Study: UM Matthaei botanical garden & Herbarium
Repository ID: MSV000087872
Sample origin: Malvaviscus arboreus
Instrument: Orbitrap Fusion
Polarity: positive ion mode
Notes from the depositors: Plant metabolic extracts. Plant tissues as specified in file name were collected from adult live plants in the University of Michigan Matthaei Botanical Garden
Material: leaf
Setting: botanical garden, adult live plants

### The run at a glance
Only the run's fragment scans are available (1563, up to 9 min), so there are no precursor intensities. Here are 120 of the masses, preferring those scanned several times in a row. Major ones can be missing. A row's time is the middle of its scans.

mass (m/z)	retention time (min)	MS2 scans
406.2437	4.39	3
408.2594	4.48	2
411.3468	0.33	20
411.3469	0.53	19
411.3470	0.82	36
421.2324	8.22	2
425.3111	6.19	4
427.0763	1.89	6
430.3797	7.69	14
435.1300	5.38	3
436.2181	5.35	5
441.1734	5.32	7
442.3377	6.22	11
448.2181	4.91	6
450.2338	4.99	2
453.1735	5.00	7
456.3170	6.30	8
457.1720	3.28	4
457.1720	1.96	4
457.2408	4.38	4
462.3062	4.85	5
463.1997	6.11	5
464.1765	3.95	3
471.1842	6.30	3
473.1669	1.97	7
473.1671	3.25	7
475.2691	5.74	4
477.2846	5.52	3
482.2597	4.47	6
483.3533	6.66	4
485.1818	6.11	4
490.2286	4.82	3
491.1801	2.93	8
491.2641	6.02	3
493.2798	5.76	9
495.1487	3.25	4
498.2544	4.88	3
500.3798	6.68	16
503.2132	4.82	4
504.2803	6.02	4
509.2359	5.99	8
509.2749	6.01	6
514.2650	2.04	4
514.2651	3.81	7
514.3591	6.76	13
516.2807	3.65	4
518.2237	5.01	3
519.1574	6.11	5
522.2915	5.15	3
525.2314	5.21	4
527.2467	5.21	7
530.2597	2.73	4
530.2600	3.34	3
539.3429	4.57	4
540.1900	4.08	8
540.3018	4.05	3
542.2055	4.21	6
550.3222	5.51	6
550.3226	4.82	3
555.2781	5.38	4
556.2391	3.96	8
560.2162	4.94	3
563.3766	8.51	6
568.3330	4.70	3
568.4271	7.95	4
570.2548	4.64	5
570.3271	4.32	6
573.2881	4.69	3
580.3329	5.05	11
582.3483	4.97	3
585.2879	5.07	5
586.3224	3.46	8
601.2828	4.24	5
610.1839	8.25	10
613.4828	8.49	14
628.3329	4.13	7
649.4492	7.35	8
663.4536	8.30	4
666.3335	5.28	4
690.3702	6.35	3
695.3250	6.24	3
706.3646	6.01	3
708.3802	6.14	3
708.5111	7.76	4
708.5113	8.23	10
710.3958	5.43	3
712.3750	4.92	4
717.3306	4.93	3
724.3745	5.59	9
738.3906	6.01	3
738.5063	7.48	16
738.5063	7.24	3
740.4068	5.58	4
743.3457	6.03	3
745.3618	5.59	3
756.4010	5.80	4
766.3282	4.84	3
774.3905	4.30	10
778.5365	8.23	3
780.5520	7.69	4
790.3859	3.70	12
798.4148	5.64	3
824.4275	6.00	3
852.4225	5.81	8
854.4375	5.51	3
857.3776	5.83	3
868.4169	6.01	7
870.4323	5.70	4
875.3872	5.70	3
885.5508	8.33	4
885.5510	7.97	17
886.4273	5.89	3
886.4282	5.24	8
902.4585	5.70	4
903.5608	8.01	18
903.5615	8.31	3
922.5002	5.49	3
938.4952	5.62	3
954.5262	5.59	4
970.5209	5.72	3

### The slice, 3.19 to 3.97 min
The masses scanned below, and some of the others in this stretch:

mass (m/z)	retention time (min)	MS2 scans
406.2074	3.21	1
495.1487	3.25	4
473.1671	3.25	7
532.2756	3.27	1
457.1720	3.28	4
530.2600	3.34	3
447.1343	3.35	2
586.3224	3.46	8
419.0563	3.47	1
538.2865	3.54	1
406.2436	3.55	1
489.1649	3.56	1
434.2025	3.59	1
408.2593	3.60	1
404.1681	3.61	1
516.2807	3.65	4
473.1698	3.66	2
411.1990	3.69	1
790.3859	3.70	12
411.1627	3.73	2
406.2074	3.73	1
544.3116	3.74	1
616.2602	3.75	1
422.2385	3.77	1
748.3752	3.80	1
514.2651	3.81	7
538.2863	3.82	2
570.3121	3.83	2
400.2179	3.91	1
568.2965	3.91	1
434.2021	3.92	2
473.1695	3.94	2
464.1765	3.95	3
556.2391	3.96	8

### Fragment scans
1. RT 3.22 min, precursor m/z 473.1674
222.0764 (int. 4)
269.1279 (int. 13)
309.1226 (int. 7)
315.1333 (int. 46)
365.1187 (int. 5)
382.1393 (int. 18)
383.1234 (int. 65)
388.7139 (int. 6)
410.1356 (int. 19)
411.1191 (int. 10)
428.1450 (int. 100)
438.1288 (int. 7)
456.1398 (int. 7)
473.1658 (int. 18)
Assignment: Likely formula C22H24N4O8 ([M+H]+, ion C22H25N4O8+). Estimated probability 0.97. Class: Carboxylic acids and derivatives.
Candidates for C22H24N4O8 [M+H]+, with the chance of each: NC(=O)C(O)C1NC(=O)C(N)Cc2ccc(O)c(c2)Oc2cccc(c2)CC(C(=O)O)NC1=O: 0.16; NC(=O)C(O)C1N=C(O)C(N)Cc2ccc(O)c(c2)Oc2ccc(cc2)CC(C(=O)O)N=C1O: 0.12; something else: 0.72
Peaks: m/z 473.1658 C22H25N4O8+ precursor; m/z 456.1398 C22H22N3O8+ (loss of NH3); m/z 438.1288 C22H20N3O7+ (loss of H2O + NH3); m/z 428.1450 C21H22N3O7+ (loss of CH3NO); m/z 411.1191 C21H19N2O7+ (loss of CH6N2O); m/z 410.1356 C21H20N3O6+ (loss of CH5NO2); m/z 383.1234 C20H19N2O6+ (loss of C2H6N2O2); m/z 382.1393 C20H20N3O5+ (loss of C2H5NO3); m/z 315.1333 C17H19N2O4+; m/z 309.1226 C18H17N2O3+; m/z 269.1279 C16H17N2O2+; m/z 222.0764 C11H12NO4+

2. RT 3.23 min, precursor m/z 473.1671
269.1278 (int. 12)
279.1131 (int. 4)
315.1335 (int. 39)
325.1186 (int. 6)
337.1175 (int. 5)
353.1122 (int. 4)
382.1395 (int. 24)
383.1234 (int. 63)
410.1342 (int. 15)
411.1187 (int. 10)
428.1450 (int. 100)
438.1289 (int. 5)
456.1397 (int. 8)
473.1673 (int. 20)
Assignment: Likely formula C22H24N4O8 ([M+H]+, ion C22H25N4O8+). Estimated probability 0.99. Class: Carboxylic acids and derivatives.
Candidates for C22H24N4O8 [M+H]+, with the chance of each: NC(=O)C(O)C1NC(=O)C(N)Cc2ccc(O)c(c2)Oc2cccc(c2)CC(C(=O)O)NC1=O: 0.16; NC(=O)C(O)C1N=C(O)C(N)Cc2ccc(O)c(c2)Oc2ccc(cc2)CC(C(=O)O)N=C1O: 0.12; something else: 0.72
Peaks: m/z 473.1673 C22H25N4O8+ precursor; m/z 456.1397 C22H22N3O8+ (loss of NH3); m/z 438.1289 C22H20N3O7+ (loss of H2O + NH3); m/z 428.1450 C21H22N3O7+ (loss of CH3NO); m/z 411.1187 C21H19N2O7+ (loss of CH6N2O); m/z 410.1342 C21H20N3O6+ (loss of CH5NO2); m/z 383.1234 C20H19N2O6+ (loss of C2H6N2O2); m/z 382.1395 C20H20N3O5+ (loss of C2H5NO3); m/z 353.1122 C19H17N2O5+; m/z 337.1175 C19H17N2O4+; m/z 325.1186 C18H17N2O4+; m/z 315.1335 C17H19N2O4+; m/z 279.1131 C17H15N2O2+; m/z 269.1278 C16H17N2O2+

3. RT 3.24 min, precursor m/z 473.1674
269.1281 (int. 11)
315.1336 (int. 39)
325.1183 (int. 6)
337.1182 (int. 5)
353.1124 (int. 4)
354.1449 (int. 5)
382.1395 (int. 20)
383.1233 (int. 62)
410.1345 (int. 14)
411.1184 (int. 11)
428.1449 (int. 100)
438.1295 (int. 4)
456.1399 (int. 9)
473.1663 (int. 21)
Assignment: Likely formula C22H24N4O8 ([M+H]+, ion C22H25N4O8+). Estimated probability 0.99. Class: Carboxylic acids and derivatives.
Candidates for C22H24N4O8 [M+H]+, with the chance of each: NC(=O)C(O)C1NC(=O)C(N)Cc2ccc(O)c(c2)Oc2cccc(c2)CC(C(=O)O)NC1=O: 0.16; NC(=O)C(O)C1N=C(O)C(N)Cc2ccc(O)c(c2)Oc2ccc(cc2)CC(C(=O)O)N=C1O: 0.12; something else: 0.72
Peaks: m/z 473.1663 C22H25N4O8+ precursor; m/z 456.1399 C22H22N3O8+ (loss of NH3); m/z 438.1295 C22H20N3O7+ (loss of H2O + NH3); m/z 428.1449 C21H22N3O7+ (loss of CH3NO); m/z 411.1184 C21H19N2O7+ (loss of CH6N2O); m/z 410.1345 C21H20N3O6+ (loss of CH5NO2); m/z 383.1233 C20H19N2O6+ (loss of C2H6N2O2); m/z 382.1395 C20H20N3O5+ (loss of C2H5NO3); m/z 354.1449 C19H20N3O4+; m/z 353.1124 C19H17N2O5+; m/z 337.1182 C19H17N2O4+; m/z 325.1183 C18H17N2O4+; m/z 315.1336 C17H19N2O4+; m/z 269.1281 C16H17N2O2+

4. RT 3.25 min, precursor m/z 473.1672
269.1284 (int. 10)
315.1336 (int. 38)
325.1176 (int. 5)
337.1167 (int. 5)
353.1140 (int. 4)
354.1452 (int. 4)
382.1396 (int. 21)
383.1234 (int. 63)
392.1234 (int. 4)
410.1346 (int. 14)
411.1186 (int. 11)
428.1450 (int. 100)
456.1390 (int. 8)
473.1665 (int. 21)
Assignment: Likely formula C22H24N4O8 ([M+H]+, ion C22H25N4O8+). Estimated probability 0.99. Class: Carboxylic acids and derivatives.
Candidates for C22H24N4O8 [M+H]+, with the chance of each: NC(=O)C(O)C1NC(=O)C(N)Cc2ccc(O)c(c2)Oc2cccc(c2)CC(C(=O)O)NC1=O: 0.16; NC(=O)C(O)C1N=C(O)C(N)Cc2ccc(O)c(c2)Oc2ccc(cc2)CC(C(=O)O)N=C1O: 0.12; something else: 0.72
Peaks: m/z 473.1665 C22H25N4O8+ precursor; m/z 456.1390 C22H22N3O8+ (loss of NH3); m/z 428.1450 C21H22N3O7+ (loss of CH3NO); m/z 411.1186 C21H19N2O7+ (loss of CH6N2O); m/z 410.1346 C21H20N3O6+ (loss of CH5NO2); m/z 392.1234 C21H18N3O5+; m/z 383.1234 C20H19N2O6+ (loss of C2H6N2O2); m/z 382.1396 C20H20N3O5+ (loss of C2H5NO3); m/z 354.1452 C19H20N3O4+; m/z 353.1140 C19H17N2O5+; m/z 325.1176 C18H17N2O4+; m/z 315.1336 C17H19N2O4+; m/z 269.1284 C16H17N2O2+

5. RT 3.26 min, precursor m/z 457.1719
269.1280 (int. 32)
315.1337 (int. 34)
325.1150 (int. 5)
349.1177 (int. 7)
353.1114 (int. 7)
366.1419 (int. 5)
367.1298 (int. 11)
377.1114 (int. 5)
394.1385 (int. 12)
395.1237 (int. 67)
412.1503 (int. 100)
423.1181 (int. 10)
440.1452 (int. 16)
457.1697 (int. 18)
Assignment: Ion formula C22H25N4O7+; adduct and structure open. Estimated probability 1.00. Class: Carboxylic acids and derivatives.
Peaks: m/z 457.1697 C22H25N4O7+ precursor; m/z 440.1452 C22H22N3O7+ (loss of NH3); m/z 412.1503 C21H22N3O6+ (loss of CH3NO); m/z 395.1237 C21H19N2O6+ (loss of CH6N2O); m/z 394.1385 C21H20N3O5+ (loss of CH5NO2); m/z 377.1114 C16H17N4O7+ (loss of C6H8); m/z 367.1298 C20H19N2O5+ (loss of C2H6N2O2); m/z 349.1177 C20H17N2O4+; m/z 325.1150 C13H17N4O6+; m/z 315.1337 C17H19N2O4+; m/z 269.1280 C16H17N2O2+

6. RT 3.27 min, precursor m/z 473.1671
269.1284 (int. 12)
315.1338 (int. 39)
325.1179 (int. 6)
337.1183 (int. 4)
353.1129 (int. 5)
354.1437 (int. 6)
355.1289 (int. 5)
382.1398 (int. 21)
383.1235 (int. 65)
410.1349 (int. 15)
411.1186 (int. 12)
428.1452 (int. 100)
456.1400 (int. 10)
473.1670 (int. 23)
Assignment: Likely formula C22H24N4O8 ([M+H]+, ion C22H25N4O8+). Estimated probability 0.99. Class: Carboxylic acids and derivatives.
Candidates for C22H24N4O8 [M+H]+, with the chance of each: NC(=O)C(O)C1NC(=O)C(N)Cc2ccc(O)c(c2)Oc2cccc(c2)CC(C(=O)O)NC1=O: 0.16; NC(=O)C(O)C1N=C(O)C(N)Cc2ccc(O)c(c2)Oc2ccc(cc2)CC(C(=O)O)N=C1O: 0.12; something else: 0.72
Peaks: m/z 473.1670 C22H25N4O8+ precursor; m/z 456.1400 C22H22N3O8+ (loss of NH3); m/z 428.1452 C21H22N3O7+ (loss of CH3NO); m/z 411.1186 C21H19N2O7+ (loss of CH6N2O); m/z 410.1349 C21H20N3O6+ (loss of CH5NO2); m/z 383.1235 C20H19N2O6+ (loss of C2H6N2O2); m/z 382.1398 C20H20N3O5+ (loss of C2H5NO3); m/z 355.1289 C19H19N2O5+; m/z 354.1437 C19H20N3O4+; m/z 353.1129 C19H17N2O5+; m/z 337.1183 C19H17N2O4+; m/z 325.1179 C18H17N2O4+; m/z 315.1338 C17H19N2O4+; m/z 269.1284 C16H17N2O2+

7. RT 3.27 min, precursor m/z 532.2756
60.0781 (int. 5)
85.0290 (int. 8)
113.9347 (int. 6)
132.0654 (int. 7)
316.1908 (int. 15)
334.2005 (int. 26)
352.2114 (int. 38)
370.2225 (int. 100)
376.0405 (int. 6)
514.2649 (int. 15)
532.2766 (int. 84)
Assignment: Ion formula C25H42NO11+; adduct and structure open. Estimated probability 0.98.
Peaks: m/z 532.2766 C25H42NO11+ precursor; m/z 514.2649 C25H40NO10+ (loss of H2O); m/z 370.2225 C19H32NO6+; m/z 352.2114 C19H30NO5+; m/z 334.2005 C19H28NO4+; m/z 132.0654 C5H10NO3+; m/z 85.0290 C4H5O2+

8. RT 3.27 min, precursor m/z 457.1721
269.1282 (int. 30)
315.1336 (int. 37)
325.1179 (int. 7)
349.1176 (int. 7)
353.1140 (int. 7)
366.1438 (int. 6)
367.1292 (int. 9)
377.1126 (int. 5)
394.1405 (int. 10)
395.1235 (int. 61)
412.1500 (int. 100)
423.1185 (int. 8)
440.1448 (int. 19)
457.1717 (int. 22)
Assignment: [M+H]+ of C22H24N4O7; a weak lead is NC(=O)CC1NC(=O)C(N)Cc2ccc(O)c(c2)Oc2ccc(cc2)CC(C(=O)O)NC1=O or something close to it. Estimated probability 0.52. Class: Carboxylic acids and derivatives.
Candidates for C22H24N4O7 [M+H]+, with the chance of each: NC(=O)CC1NC(=O)C(N)Cc2ccc(O)c(c2)Oc2ccc(cc2)CC(C(=O)O)NC1=O: 0.24; NC(=O)CC1NC(=O)C(N)Cc2ccc(O)c(c2)Oc2cccc(c2)CC(C(=O)O)NC1=O: 0.24; something else: 0.52
Peaks: m/z 457.1717 C22H25N4O7+ precursor; m/z 440.1448 C22H22N3O7+ (loss of NH3); m/z 412.1500 C21H22N3O6+ (loss of CH3NO); m/z 395.1235 C21H19N2O6+ (loss of CH6N2O); m/z 394.1405 C21H20N3O5+ (loss of CH5NO2); m/z 377.1126 C21H17N2O5+; m/z 367.1292 C20H19N2O5+ (loss of C2H6N2O2); m/z 366.1438 C20H20N3O4+ (loss of C2H5NO3); m/z 353.1140 C19H17N2O5+; m/z 349.1176 C20H17N2O4+; m/z 325.1179 C18H17N2O4+; m/z 315.1336 C17H19N2O4+; m/z 269.1282 C16H17N2O2+

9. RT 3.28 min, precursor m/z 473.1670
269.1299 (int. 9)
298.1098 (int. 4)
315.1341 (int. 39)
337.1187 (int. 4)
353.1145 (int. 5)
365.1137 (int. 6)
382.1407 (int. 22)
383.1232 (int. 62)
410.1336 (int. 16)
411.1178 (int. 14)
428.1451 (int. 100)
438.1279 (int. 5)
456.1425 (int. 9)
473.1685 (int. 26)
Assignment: Likely formula C22H24N4O8 ([M+H]+, ion C22H25N4O8+). Estimated probability 0.98. Class: Carboxylic acids and derivatives.
Candidates for C22H24N4O8 [M+H]+, with the chance of each: NC(=O)C(O)C1NC(=O)C(N)Cc2ccc(O)c(c2)Oc2cccc(c2)CC(C(=O)O)NC1=O: 0.16; NC(=O)C(O)C1N=C(O)C(N)Cc2ccc(O)c(c2)Oc2ccc(cc2)CC(C(=O)O)N=C1O: 0.12; something else: 0.72
Peaks: m/z 473.1685 C22H25N4O8+ precursor; m/z 456.1425 C22H22N3O8+ (loss of NH3); m/z 438.1279 C22H20N3O7+ (loss of H2O + NH3); m/z 428.1451 C21H22N3O7+ (loss of CH3NO); m/z 411.1178 C21H19N2O7+ (loss of CH6N2O); m/z 410.1336 C21H20N3O6+ (loss of CH5NO2); m/z 383.1232 C20H19N2O6+ (loss of C2H6N2O2); m/z 382.1407 C20H20N3O5+ (loss of C2H5NO3); m/z 365.1137 C20H17N2O5+; m/z 353.1145 C19H17N2O5+; m/z 315.1341 C17H19N2O4+; m/z 269.1299 C16H17N2O2+

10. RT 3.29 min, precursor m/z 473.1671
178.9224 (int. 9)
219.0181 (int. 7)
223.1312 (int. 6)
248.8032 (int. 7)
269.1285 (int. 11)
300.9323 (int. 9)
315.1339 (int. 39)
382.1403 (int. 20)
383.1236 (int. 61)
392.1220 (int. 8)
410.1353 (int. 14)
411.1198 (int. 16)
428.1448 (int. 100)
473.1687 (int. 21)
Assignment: Likely formula C22H24N4O8 ([M+H]+, ion C22H25N4O8+). Estimated probability 0.96. Class: Carboxylic acids and derivatives.
Candidates for C22H24N4O8 [M+H]+, with the chance of each: NC(=O)C(O)C1NC(=O)C(N)Cc2ccc(O)c(c2)Oc2cccc(c2)CC(C(=O)O)NC1=O: 0.15; NC(=O)C(O)C1N=C(O)C(N)Cc2ccc(O)c(c2)Oc2ccc(cc2)CC(C(=O)O)N=C1O: 0.12; something else: 0.73
Peaks: m/z 473.1687 C22H25N4O8+ precursor; m/z 428.1448 C21H22N3O7+ (loss of CH3NO); m/z 411.1198 C21H19N2O7+ (loss of CH6N2O); m/z 410.1353 C21H20N3O6+ (loss of CH5NO2); m/z 383.1236 C20H19N2O6+ (loss of C2H6N2O2); m/z 382.1403 C20H20N3O5+ (loss of C2H5NO3); m/z 315.1339 C17H19N2O4+; m/z 269.1285 C16H17N2O2+

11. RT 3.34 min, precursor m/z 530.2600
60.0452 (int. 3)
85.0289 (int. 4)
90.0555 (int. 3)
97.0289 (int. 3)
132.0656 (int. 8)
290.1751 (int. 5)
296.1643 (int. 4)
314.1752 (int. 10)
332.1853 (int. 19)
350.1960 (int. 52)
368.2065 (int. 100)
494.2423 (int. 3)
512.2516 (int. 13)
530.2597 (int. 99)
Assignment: Likely formula C25H39NO11 ([M+H]+, ion C25H40NO11+). Estimated probability 0.89.
Peaks: m/z 530.2597 C25H40NO11+ precursor; m/z 512.2516 C25H38NO10+ (loss of H2O); m/z 368.2065 C19H30NO6+; m/z 350.1960 C19H28NO5+; m/z 332.1853 C19H26NO4+; m/z 290.1751 C17H24NO3+; m/z 132.0656 C5H10NO3+

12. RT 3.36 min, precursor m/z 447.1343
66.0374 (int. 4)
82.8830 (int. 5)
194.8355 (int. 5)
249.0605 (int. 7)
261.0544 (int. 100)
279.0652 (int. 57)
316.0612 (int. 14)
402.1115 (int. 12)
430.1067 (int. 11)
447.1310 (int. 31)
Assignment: Formula candidates: C28H19N2O4+ 0.74; C20H23N4O6S+ 0.26. Under C28H19N2O4+: assigned ions: 430.1067 C28H16NO4+, 402.1115 C27H16NO3+, 316.0612 C19H10NO4+, 279.0652 C17H11O4+, 261.0544 C17H9O3+. Losses from the precursor: NH3 to 430.1067.

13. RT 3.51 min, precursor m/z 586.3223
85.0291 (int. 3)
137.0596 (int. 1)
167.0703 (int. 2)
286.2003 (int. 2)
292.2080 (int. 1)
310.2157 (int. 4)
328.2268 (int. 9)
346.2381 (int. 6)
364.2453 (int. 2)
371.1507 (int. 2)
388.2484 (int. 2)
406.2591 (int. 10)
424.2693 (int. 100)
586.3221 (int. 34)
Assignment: Best ion formula, uncertain: C29H48NO11+. Estimated probability 0.61.
Peaks: m/z 586.3221 C29H48NO11+ precursor; m/z 424.2693 C23H38NO6+; m/z 406.2591 C23H36NO5+; m/z 346.2381 C21H32NO3+; m/z 328.2268 C21H30NO2+

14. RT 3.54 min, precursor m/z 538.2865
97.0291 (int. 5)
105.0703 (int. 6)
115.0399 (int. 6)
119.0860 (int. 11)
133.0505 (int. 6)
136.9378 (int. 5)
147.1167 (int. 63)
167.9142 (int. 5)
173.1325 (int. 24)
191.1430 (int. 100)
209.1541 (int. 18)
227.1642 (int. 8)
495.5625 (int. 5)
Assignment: Likely formula C24H40O12 ([M+NH4]+, ion C24H44NO12+). Estimated probability 0.96.
Peaks: m/z 227.1642 C13H23O3+; m/z 209.1541 C13H21O2+; m/z 191.1430 C13H19O+; m/z 173.1325 C13H17+; m/z 147.1167 C11H15+; m/z 133.0505 C5H9O4+; m/z 119.0860 C9H11+; m/z 115.0399 C5H7O3+; m/z 105.0703 C8H9+; m/z 97.0291 C5H5O2+

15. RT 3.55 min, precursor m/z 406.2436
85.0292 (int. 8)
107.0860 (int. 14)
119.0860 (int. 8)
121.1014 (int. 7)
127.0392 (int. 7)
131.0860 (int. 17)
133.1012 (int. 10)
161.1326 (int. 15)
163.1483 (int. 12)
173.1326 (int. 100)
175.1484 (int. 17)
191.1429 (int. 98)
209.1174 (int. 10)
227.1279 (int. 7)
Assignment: Likely formula C19H32O8 ([M+NH4]+, ion C19H36NO8+). Estimated probability 0.97. Class: Prenol lipids.
Peaks: m/z 227.1279 C12H19O4+; m/z 209.1174 C12H17O3+; m/z 191.1429 C13H19O+; m/z 175.1484 C13H19+; m/z 173.1326 C13H17+; m/z 163.1483 C12H19+; m/z 161.1326 C12H17+; m/z 133.1012 C10H13+; m/z 131.0860 C10H11+; m/z 127.0392 C6H7O3+; m/z 121.1014 C9H13+; m/z 119.0860 C9H11+; m/z 107.0860 C8H11+; m/z 85.0292 C4H5O2+

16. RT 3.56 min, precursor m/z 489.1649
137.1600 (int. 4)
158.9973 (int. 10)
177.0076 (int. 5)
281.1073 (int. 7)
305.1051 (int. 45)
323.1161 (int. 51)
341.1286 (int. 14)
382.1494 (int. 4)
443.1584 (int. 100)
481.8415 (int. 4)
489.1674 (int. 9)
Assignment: Formula candidates: C19H29N4O9S+ 0.20. Losses from the precursor: CH2O2 to 443.1584.

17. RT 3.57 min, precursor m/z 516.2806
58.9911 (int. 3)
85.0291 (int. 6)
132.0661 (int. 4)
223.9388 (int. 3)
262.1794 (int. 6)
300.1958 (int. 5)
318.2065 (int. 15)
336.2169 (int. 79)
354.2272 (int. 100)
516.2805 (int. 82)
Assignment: Likely formula C25H41NO10 ([M+H]+, ion C25H42NO10+). Estimated probability 0.82.
Peaks: m/z 516.2805 C25H42NO10+ precursor; m/z 354.2272 C19H32NO5+; m/z 336.2169 C19H30NO4+; m/z 318.2065 C19H28NO3+; m/z 262.1794 C16H24NO2+; m/z 85.0291 C4H5O2+

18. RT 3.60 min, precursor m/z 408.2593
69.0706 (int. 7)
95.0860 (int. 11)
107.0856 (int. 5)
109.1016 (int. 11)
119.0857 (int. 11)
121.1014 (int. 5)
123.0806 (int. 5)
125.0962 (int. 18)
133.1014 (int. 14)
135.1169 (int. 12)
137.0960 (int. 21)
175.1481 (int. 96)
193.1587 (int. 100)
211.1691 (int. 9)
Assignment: Likely formula C19H34O8 ([M+NH4]+, ion C19H38NO8+). Estimated probability 0.98.
Peaks: m/z 211.1691 C13H23O2+; m/z 193.1587 C13H21O+; m/z 175.1481 C13H19+; m/z 137.0960 C9H13O+; m/z 135.1169 C10H15+; m/z 133.1014 C10H13+; m/z 125.0962 C8H13O+; m/z 123.0806 C8H11O+; m/z 121.1014 C9H13+; m/z 119.0857 C9H11+; m/z 109.1016 C8H13+; m/z 107.0856 C8H11+; m/z 95.0860 C7H11+; m/z 69.0706 C5H9+

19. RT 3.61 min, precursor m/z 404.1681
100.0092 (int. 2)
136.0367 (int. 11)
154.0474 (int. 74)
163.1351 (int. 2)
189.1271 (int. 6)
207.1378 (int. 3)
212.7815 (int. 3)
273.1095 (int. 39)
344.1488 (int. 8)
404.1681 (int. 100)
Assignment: Formula candidates: C19H27NNaO7+ 0.47. Losses from the precursor: C2H4O2 to 344.1488.

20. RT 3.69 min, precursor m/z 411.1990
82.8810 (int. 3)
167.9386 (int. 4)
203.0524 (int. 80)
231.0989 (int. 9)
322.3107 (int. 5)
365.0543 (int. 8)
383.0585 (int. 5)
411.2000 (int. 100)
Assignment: Best ion formula, uncertain: C19H32NaO8+. Estimated probability 0.74.
Candidates for C19H32O8 [M+Na]+, with the chance of each: Dihydroroseoside, CC(C=CC1(O)C(C)CC(=O)CC1(C)C)OC1OC(CO)C(O)C(O)C1O: 0.13; CC1=C(C)C(C)(C=CC(C)OC2OC(CO)C(O)C(O)C2O)CC(O)C1O: 0.03; something else: 0.84
Peaks: m/z 411.2000 C19H32NaO8+ precursor; m/z 231.0989 C12H16NaO3+; m/z 203.0524 C6H12NaO6+

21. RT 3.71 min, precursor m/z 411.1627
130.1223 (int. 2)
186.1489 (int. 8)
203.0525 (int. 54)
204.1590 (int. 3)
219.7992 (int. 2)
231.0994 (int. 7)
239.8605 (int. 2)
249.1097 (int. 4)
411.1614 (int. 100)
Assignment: Likely formula C18H28O9 ([M+Na]+, ion C18H28NaO9+). Estimated probability 0.97.
Candidates for C18H28O9 [M+Na]+, with the chance of each: beta-Glucopyranosyl-11-hydroxyjasmonic acid, CC(C=CCC1C(=O)CCC1CC(=O)O)OC1OC(CO)C(O)C(O)C1O: 0.10; CC=CC(CC1C(=O)CCC1CC(=O)O)OC1OC(CO)C(O)C(O)C1O: 0.08; something else: 0.82
Peaks: m/z 411.1614 C18H28NaO9+ precursor; m/z 249.1097 C12H18NaO4+; m/z 231.0994 C12H16NaO3+; m/z 203.0525 C6H12NaO6+

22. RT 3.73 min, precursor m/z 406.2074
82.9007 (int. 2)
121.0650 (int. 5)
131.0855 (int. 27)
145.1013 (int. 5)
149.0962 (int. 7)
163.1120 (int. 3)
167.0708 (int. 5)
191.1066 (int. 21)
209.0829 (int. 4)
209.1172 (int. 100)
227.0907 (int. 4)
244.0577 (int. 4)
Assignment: Comes out with scan 21, and the two masses fit one molecule, C18H28O9, as [M+Na]+ there and [M+NH4]+ here. The ion is then C18H32NO9+.
Candidates for C18H28O9 [M+NH4]+, with the chance of each: CC=CC(CC1C(=O)CCC1CC(=O)O)OC1OC(CO)C(O)C(O)C1O: 0.14; beta-Glucopyranosyl-11-hydroxyjasmonic acid, CC(C=CCC1C(=O)CCC1CC(=O)O)OC1OC(CO)C(O)C(O)C1O: 0.14; O=C(O)CC1CCC(=O)C1CCC=CCOC1OC(CO)C(O)C(O)C1O: 0.09; O=C(O)CC1CCC(=O)C1CC=CCCOC1C(CO)OC(O)C(O)C1O: 0.05; something else: 0.58
Peaks: m/z 209.1172 C12H17O3+; m/z 191.1066 C12H15O2+; m/z 167.0708 C9H11O3+; m/z 149.0962 C10H13O+; m/z 145.1013 C11H13+; m/z 131.0855 C10H11+; m/z 121.0650 C8H9O+

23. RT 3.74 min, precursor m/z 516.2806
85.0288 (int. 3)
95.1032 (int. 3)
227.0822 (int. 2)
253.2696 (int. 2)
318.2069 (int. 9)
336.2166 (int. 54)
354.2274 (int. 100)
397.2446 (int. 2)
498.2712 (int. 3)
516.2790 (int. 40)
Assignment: Ion formula C25H42NO10+; adduct and structure open. Estimated probability 0.99.
Peaks: m/z 516.2790 C25H42NO10+ precursor; m/z 354.2274 C19H32NO5+; m/z 336.2166 C19H30NO4+; m/z 318.2069 C19H28NO3+

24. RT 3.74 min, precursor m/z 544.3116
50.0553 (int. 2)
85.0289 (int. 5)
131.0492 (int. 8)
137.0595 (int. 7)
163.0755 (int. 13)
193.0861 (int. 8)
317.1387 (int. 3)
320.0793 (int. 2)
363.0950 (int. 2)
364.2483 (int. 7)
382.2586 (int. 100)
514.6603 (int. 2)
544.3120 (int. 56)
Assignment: Best ion formula, uncertain: C27H46NO10+. Estimated probability 0.51.
Peaks: m/z 544.3120 C27H46NO10+ precursor; m/z 382.2586 C21H36NO5+; m/z 364.2483 C21H34NO4+; m/z 193.0861 C11H13O3+; m/z 163.0755 C10H11O2+; m/z 137.0595 C8H9O2+; m/z 131.0492 C9H7O+; m/z 85.0289 C4H5O2+

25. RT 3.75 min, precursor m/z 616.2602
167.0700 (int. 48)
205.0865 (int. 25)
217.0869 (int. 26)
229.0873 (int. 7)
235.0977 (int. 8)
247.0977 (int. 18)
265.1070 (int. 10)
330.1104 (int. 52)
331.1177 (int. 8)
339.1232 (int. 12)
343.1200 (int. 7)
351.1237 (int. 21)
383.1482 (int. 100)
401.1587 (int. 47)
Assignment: Likely formula C28H38O14 ([M+NH4]+, ion C28H42NO14+). Much of the strong signal is not assigned to this ion.

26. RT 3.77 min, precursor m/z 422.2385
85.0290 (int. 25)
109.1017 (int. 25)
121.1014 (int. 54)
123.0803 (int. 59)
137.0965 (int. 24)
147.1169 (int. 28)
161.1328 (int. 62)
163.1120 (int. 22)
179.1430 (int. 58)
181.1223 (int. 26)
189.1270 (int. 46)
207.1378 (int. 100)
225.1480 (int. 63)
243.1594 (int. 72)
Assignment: Likely formula C19H32O9 ([M+NH4]+, ion C19H36NO9+). Estimated probability 0.83.
Candidates for C19H32O9 [M+NH4]+, with the chance of each: CC1=CCC2(O)C(C)(CC(O)C(OC3OC(CO)C(O)C(O)C3O)C2(C)C)O1: 0.05; CC(CCC1(O)C2(C)COC1(C)CC(=O)C2)OC1OC(CO)C(O)C(O)C1O: 0.04; CC(O)C=CC12OC1(C)C(O)C(OC1OC(CO)C(O)C(O)C1O)CC2(C)C: 0.03; something else: 0.88
Peaks: m/z 243.1594 C13H23O4+; m/z 225.1480 C13H21O3+; m/z 207.1378 C13H19O2+; m/z 189.1270 C13H17O+; m/z 181.1223 C11H17O2+; m/z 179.1430 C12H19O+; m/z 163.1120 C11H15O+; m/z 161.1328 C12H17+; m/z 147.1169 C11H15+; m/z 137.0965 C9H13O+; m/z 123.0803 C8H11O+; m/z 121.1014 C9H13+; m/z 109.1017 C8H13+; m/z 85.0290 C4H5O2+

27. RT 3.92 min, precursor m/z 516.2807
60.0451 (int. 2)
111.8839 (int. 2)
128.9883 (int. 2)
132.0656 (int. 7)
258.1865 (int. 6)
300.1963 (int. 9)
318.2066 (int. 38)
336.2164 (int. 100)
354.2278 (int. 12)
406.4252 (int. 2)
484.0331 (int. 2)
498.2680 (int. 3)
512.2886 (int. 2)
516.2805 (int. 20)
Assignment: Ion formula C25H42NO10+; adduct and structure open. Estimated probability 0.99.
Peaks: m/z 516.2805 C25H42NO10+ precursor; m/z 354.2278 C19H32NO5+; m/z 336.2164 C19H30NO4+; m/z 318.2066 C19H28NO3+; m/z 258.1865 C17H24NO+; m/z 132.0656 C5H10NO3+

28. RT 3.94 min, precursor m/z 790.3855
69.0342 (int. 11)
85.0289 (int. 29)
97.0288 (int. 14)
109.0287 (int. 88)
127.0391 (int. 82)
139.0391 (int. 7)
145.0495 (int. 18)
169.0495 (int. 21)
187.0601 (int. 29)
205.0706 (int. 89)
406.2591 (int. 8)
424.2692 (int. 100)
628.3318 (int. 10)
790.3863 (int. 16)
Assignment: Likely formula C37H59NO17 ([M+H]+, ion C37H60NO17+). Estimated probability 0.87.
Peaks: m/z 790.3863 C37H60NO17+ precursor; m/z 628.3318 C31H50NO12+; m/z 424.2692 C23H38NO6+; m/z 406.2591 C23H36NO5+; m/z 205.0706 C8H13O6+; m/z 187.0601 C8H11O5+; m/z 169.0495 C8H9O4+; m/z 145.0495 C6H9O4+; m/z 139.0391 C7H7O3+; m/z 127.0391 C6H7O3+; m/z 109.0287 C6H5O2+; m/z 97.0288 C5H5O2+; m/z 85.0289 C4H5O2+; m/z 69.0342 C4H5O+

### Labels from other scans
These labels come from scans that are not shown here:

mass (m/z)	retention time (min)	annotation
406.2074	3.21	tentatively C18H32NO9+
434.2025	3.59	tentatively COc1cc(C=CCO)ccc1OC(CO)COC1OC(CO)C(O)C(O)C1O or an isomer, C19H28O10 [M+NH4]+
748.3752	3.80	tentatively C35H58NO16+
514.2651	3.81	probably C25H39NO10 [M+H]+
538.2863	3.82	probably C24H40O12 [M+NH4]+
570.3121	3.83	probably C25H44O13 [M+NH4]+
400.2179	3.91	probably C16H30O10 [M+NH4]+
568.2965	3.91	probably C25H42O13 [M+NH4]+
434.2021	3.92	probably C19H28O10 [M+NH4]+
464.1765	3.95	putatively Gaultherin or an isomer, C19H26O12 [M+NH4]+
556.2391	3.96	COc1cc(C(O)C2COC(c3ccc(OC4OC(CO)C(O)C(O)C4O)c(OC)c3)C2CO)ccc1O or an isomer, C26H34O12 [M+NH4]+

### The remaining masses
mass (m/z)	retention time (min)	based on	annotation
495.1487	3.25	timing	probably [M+Na]+ of the molecule that gives 473.1671 (C22H24N4O8)
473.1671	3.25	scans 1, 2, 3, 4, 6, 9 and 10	probably C22H24N4O8 [M+H]+
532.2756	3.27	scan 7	C25H42NO11+
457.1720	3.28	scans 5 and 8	tentatively NC(=O)CC1NC(=O)C(N)Cc2ccc(O)c(c2)Oc2ccc(cc2)CC(C(=O)O)NC1=O or an isomer, C22H24N4O7 [M+H]+
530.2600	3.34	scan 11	probably C25H39NO11 [M+H]+
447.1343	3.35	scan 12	unassigned
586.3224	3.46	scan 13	tentatively C29H48NO11+
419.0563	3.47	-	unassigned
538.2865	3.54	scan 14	probably C24H40O12 [M+NH4]+
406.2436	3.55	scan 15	probably C19H32O8 [M+NH4]+
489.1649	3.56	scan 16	unassigned
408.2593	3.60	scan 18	probably C19H34O8 [M+NH4]+
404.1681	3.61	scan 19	unassigned
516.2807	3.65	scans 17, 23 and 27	probably C25H41NO10 [M+H]+
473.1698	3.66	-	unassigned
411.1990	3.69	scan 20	tentatively C19H32NaO8+
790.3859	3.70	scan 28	probably C37H59NO17 [M+H]+
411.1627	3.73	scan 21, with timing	probably [M+Na]+ of the molecule that gives 406.2074 (C18H28O9)
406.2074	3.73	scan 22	probably C18H28O9 [M+NH4]+
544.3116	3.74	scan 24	tentatively C27H46NO10+
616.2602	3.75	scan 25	probably C28H38O14 [M+NH4]+ (the spectrum may be mixed)
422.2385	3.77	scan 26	probably C19H32O9 [M+NH4]+
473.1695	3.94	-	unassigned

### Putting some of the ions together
- At 3.25 min, 2 masses probably come from one molecule, C22H24N4O8: 473.1671 [M+H]+ and 495.1487 [M+Na]+.
- At 3.73 min, 2 masses probably come from one molecule, C18H28O9: 406.2074 [M+NH4]+ and 411.1627 [M+Na]+.